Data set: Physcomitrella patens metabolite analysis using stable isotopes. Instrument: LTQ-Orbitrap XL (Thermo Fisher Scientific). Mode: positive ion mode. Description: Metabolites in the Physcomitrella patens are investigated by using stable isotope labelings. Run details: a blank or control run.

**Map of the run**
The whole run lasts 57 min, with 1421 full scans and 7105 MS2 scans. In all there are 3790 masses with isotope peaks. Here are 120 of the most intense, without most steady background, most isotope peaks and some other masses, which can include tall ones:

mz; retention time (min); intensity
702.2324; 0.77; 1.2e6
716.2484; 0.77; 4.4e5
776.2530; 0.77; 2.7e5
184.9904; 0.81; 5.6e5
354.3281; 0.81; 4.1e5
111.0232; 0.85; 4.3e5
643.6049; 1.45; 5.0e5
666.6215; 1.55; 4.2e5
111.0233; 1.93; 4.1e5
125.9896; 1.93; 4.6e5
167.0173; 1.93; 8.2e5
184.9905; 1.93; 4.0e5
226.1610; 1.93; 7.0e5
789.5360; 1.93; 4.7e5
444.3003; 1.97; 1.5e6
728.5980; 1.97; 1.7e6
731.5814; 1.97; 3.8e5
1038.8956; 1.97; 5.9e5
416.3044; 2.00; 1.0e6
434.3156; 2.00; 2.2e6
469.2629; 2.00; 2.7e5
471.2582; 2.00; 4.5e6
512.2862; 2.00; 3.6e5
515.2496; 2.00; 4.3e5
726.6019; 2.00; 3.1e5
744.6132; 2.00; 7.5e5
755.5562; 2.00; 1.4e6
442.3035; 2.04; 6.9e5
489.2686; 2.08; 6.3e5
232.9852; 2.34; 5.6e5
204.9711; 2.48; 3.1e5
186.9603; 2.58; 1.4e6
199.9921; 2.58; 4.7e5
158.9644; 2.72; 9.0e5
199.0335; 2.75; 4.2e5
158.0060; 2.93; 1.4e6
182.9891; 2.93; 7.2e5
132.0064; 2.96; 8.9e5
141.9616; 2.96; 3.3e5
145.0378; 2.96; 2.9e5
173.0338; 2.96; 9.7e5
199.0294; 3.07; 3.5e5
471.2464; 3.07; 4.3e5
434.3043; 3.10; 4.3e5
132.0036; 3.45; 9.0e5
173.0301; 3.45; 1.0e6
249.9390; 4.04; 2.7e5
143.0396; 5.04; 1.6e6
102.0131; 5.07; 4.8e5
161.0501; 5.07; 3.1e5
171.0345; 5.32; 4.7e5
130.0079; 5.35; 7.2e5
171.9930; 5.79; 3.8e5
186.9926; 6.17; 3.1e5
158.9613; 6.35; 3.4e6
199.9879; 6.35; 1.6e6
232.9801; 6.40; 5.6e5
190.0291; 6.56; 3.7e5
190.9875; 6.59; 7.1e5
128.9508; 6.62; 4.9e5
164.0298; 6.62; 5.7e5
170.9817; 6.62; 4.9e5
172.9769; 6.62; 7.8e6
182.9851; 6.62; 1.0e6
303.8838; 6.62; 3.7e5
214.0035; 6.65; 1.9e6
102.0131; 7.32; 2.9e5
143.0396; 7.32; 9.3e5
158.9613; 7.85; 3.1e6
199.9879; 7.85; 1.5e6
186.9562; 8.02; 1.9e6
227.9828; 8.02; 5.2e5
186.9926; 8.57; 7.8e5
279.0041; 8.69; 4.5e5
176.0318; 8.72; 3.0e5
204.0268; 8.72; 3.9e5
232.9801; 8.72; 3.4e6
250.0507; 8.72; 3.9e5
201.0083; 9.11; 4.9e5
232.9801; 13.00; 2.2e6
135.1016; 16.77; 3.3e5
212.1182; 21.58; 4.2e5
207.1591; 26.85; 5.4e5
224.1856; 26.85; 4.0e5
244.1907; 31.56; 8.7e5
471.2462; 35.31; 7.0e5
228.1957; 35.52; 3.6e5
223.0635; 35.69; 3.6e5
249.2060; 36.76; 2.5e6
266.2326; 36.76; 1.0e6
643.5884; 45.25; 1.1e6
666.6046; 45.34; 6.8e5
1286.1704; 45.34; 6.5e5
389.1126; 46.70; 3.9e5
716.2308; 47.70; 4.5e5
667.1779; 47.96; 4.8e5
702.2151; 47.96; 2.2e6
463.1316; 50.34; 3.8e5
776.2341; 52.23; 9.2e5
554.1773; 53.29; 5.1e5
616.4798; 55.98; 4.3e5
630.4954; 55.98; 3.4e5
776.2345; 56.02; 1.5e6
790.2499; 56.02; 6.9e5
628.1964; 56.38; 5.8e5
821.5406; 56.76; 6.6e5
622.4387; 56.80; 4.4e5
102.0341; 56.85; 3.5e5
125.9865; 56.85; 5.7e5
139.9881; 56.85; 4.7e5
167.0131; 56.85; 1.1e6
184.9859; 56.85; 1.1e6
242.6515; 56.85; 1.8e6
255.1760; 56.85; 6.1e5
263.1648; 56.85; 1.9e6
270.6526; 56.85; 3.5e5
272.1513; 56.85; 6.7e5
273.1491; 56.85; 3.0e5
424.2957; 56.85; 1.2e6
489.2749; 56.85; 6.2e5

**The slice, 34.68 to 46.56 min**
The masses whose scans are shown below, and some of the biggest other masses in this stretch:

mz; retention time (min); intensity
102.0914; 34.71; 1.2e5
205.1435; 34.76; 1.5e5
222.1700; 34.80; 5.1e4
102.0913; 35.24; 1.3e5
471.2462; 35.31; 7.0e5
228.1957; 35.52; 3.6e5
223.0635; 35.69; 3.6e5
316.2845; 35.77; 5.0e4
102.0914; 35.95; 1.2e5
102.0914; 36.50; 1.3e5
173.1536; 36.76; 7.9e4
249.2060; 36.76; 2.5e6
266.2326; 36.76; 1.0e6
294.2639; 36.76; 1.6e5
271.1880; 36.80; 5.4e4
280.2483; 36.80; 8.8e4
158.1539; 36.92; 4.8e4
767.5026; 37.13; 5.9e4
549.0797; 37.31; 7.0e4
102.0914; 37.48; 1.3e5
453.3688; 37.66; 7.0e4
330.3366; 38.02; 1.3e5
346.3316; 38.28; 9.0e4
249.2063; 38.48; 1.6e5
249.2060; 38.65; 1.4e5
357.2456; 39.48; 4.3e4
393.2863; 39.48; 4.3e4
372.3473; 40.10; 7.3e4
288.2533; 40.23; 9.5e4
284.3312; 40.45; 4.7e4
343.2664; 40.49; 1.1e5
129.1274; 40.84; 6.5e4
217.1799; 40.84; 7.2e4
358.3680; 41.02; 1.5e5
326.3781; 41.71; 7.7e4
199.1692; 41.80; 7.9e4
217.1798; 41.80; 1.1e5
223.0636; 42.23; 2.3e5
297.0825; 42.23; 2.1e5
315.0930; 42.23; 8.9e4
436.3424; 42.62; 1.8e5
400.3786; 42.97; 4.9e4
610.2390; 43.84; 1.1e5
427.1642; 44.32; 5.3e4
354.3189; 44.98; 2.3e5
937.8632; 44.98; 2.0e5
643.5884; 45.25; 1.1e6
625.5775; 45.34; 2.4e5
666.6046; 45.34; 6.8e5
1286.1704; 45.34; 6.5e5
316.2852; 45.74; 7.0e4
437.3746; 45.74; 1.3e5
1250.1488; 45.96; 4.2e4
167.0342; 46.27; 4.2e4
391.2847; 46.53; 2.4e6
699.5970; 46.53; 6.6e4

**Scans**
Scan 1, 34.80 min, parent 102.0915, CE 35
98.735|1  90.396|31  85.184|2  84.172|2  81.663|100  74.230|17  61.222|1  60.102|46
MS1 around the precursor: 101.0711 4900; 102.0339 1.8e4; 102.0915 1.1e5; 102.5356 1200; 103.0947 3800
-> Composition C5H12NO+; not identified further. This scan alone may not settle the call. Much of the strong signal is not assigned to this ion.

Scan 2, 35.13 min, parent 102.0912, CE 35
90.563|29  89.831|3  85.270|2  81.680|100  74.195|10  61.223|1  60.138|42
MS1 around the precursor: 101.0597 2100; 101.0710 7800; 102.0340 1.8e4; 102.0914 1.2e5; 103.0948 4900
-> Composition C5H12NO+; not identified further. This scan alone may not settle the call. Much of the strong signal is not assigned to this ion.

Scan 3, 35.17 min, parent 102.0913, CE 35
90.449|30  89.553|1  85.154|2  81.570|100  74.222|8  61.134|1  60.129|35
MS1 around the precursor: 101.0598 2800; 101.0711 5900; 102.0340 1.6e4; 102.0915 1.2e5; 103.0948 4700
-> Best ion formula, uncertain: C5H12NO+. This scan alone may not settle the call. Much of the strong signal is not assigned to this ion.

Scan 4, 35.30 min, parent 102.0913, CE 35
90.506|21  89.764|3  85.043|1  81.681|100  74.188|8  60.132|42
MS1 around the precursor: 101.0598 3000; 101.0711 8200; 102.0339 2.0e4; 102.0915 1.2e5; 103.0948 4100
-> Best ion formula, uncertain: C5H12NO+. This scan alone may not settle the call. Much of the strong signal is not assigned to this ion.

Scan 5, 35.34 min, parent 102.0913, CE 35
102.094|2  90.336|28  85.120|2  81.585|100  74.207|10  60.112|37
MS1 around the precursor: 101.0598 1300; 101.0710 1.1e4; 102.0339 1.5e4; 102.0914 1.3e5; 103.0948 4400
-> Best ion formula, uncertain: C5H12NO+. This scan alone may not settle the call. Much of the strong signal is not assigned to this ion.

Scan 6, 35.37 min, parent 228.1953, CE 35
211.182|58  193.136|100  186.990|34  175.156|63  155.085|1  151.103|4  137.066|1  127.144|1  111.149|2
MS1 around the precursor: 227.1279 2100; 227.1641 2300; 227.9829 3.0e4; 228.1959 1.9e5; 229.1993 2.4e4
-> Best ion formula, uncertain: C13H26NO2+. This scan alone may not settle the call. Much of the strong signal is not assigned to this ion.

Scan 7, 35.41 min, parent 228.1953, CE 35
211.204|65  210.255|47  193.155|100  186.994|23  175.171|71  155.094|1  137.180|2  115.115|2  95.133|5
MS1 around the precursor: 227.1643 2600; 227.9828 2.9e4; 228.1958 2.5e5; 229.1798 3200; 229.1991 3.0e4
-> Best ion formula, uncertain: C13H26NO2+. This scan alone may not settle the call.

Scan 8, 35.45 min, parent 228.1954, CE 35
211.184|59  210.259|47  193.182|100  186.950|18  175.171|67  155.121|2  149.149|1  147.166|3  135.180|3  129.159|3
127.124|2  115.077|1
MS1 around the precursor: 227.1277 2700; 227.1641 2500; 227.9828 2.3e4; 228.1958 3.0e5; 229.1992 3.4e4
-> Best ion formula, uncertain: C13H26NO2+.
Peak formulas, by exact mass: 175.171: C10H23O2+ loss of C3H3N

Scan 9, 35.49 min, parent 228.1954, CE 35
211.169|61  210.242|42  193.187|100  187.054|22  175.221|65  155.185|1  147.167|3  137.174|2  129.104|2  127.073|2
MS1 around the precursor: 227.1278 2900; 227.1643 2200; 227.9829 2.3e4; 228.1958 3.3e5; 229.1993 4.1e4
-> Best ion formula, uncertain: C13H26NO2+. This scan alone may not settle the call. Much of the strong signal is not assigned to this ion.

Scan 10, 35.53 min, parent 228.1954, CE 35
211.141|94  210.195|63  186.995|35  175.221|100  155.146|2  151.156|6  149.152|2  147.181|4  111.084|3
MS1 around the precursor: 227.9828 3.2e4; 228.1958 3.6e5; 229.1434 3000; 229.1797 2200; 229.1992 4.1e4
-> Best ion formula, uncertain: C13H26NO2+. This scan alone may not settle the call. Much of the strong signal is not assigned to this ion.

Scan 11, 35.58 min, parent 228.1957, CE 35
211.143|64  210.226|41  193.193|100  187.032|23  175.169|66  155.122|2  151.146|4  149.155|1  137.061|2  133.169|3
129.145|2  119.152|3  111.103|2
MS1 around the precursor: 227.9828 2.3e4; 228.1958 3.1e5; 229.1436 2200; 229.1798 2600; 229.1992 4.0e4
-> Best ion formula, uncertain: C13H26NO2+. This scan alone may not settle the call. Much of the strong signal is not assigned to this ion.

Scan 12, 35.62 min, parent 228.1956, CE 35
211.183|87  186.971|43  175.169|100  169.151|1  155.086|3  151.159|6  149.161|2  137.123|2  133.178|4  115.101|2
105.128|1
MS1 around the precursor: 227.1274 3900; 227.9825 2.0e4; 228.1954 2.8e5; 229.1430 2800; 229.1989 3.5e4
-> Best ion formula, uncertain: C13H26NO2+. Much of the strong signal is not assigned to this ion.

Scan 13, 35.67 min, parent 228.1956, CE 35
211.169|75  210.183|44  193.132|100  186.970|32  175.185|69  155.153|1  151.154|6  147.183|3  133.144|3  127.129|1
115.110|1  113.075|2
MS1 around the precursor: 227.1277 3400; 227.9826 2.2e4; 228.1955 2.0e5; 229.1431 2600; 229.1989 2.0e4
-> Composition C13H26NO2+; not identified further. This scan alone may not settle the call. Much of the strong signal is not assigned to this ion.

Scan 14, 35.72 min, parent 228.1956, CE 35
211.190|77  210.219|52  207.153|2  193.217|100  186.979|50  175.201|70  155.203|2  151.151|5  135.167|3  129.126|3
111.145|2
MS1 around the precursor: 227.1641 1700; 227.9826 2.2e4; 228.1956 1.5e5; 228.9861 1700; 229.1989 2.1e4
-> Best ion formula, uncertain: C13H26NO2+. This scan alone may not settle the call. Much of the strong signal is not assigned to this ion.

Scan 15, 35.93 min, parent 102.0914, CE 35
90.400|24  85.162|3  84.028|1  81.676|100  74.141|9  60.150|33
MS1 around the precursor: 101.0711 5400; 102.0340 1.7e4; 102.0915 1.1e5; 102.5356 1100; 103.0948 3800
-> Best ion formula, uncertain: C5H12NO+. This scan alone may not settle the call. Much of the strong signal is not assigned to this ion.

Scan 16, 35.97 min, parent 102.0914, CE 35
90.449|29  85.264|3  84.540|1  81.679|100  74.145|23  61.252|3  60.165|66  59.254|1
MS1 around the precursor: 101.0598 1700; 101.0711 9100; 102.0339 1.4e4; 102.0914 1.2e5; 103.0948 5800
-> Best ion formula, uncertain: C5H12NO+. This scan alone may not settle the call. Much of the strong signal is not assigned to this ion.

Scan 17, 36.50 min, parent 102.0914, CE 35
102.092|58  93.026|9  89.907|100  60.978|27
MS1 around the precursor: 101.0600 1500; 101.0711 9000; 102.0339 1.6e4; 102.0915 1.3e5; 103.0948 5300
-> Composition C5H12NO+; not identified further. This scan alone may not settle the call. Much of the strong signal is not assigned to this ion.

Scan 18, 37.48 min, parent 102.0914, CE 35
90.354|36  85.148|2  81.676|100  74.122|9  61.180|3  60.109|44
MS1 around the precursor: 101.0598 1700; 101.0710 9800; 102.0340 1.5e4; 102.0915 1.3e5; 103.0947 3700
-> Best ion formula, uncertain: C5H12NO+. This scan alone may not settle the call. Much of the strong signal is not assigned to this ion.

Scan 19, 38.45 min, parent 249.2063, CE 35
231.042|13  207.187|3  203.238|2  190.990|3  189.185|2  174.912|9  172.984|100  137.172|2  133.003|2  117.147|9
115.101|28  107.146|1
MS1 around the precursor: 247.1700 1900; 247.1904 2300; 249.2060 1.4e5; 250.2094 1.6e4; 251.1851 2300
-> Likely inorganic or metal-containing ion. This scan alone may not settle the call.

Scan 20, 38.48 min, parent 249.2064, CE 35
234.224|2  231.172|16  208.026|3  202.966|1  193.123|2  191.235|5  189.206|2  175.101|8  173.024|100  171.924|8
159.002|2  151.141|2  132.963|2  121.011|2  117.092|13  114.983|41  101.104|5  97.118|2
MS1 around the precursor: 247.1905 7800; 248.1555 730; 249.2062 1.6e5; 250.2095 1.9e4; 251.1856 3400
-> Likely inorganic or metal-containing ion. This scan alone may not settle the call.

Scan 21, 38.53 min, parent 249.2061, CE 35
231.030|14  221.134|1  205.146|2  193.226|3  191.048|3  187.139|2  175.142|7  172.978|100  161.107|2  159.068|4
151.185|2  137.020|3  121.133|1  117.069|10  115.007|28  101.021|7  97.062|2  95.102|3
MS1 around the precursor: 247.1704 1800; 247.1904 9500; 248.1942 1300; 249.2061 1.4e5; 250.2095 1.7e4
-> Likely inorganic or metal-containing ion. This scan alone may not settle the call.

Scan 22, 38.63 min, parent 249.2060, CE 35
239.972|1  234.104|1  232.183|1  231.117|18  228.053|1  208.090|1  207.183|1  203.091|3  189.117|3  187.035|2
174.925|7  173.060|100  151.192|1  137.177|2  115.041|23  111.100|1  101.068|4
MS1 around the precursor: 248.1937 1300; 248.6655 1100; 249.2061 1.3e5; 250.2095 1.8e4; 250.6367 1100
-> Likely inorganic or metal-containing ion. This scan alone may not settle the call.

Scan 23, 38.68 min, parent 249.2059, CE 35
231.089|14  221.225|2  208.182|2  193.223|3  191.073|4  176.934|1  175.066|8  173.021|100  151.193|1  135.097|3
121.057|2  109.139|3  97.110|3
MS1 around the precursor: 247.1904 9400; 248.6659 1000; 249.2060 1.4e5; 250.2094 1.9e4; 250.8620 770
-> Likely inorganic or metal-containing ion. This scan alone may not settle the call.

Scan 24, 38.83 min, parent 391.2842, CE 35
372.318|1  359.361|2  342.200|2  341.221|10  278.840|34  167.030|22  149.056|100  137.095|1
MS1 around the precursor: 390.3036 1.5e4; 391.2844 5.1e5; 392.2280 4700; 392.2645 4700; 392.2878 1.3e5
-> Best ion formula, uncertain: C24H39O4+. Much of the strong signal is not assigned to this ion.

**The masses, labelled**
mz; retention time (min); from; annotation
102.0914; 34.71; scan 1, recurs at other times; probably C5H12NO+ (the spectrum may be mixed) (perhaps background, or a peak's tail)
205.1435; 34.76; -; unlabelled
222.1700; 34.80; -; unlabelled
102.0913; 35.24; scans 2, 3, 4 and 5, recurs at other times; probably C5H12NO+ (the spectrum may be mixed) (perhaps background, or a peak's tail)
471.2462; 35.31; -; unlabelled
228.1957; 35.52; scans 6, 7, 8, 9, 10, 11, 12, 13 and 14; tentatively C13H26NO2+ (the spectrum may be mixed)
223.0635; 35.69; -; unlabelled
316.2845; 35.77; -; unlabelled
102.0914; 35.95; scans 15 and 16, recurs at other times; tentatively C5H12NO+ (the spectrum may be mixed) (perhaps background, or a peak's tail)
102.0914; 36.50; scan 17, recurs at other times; probably C5H12NO+ (the spectrum may be mixed) (perhaps background, or a peak's tail)
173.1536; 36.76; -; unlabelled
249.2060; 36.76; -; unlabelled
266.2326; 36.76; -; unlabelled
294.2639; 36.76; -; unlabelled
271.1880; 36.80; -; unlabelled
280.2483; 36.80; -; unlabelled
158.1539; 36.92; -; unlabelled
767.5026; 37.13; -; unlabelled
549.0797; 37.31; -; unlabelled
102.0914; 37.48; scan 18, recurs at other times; tentatively C5H12NO+ (the spectrum may be mixed) (perhaps background, or a peak's tail)
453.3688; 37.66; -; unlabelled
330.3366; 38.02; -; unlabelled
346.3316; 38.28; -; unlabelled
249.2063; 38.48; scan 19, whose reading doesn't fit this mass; unlabelled
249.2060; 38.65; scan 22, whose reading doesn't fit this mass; unlabelled
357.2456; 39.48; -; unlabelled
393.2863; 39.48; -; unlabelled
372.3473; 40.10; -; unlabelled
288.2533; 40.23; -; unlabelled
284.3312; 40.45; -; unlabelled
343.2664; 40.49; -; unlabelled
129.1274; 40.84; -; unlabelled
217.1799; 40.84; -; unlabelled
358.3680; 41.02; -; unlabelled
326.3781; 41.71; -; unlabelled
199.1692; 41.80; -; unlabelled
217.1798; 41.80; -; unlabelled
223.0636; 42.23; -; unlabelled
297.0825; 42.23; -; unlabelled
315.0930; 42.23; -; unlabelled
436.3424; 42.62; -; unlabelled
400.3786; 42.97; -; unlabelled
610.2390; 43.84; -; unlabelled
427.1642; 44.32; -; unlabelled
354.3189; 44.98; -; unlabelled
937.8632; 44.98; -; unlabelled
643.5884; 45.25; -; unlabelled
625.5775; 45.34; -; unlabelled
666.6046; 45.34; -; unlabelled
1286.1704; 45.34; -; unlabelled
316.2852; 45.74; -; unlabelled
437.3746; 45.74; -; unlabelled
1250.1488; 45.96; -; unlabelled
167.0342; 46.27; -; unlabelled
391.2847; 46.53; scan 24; tentatively C24H39O4+ (the spectrum may be mixed)
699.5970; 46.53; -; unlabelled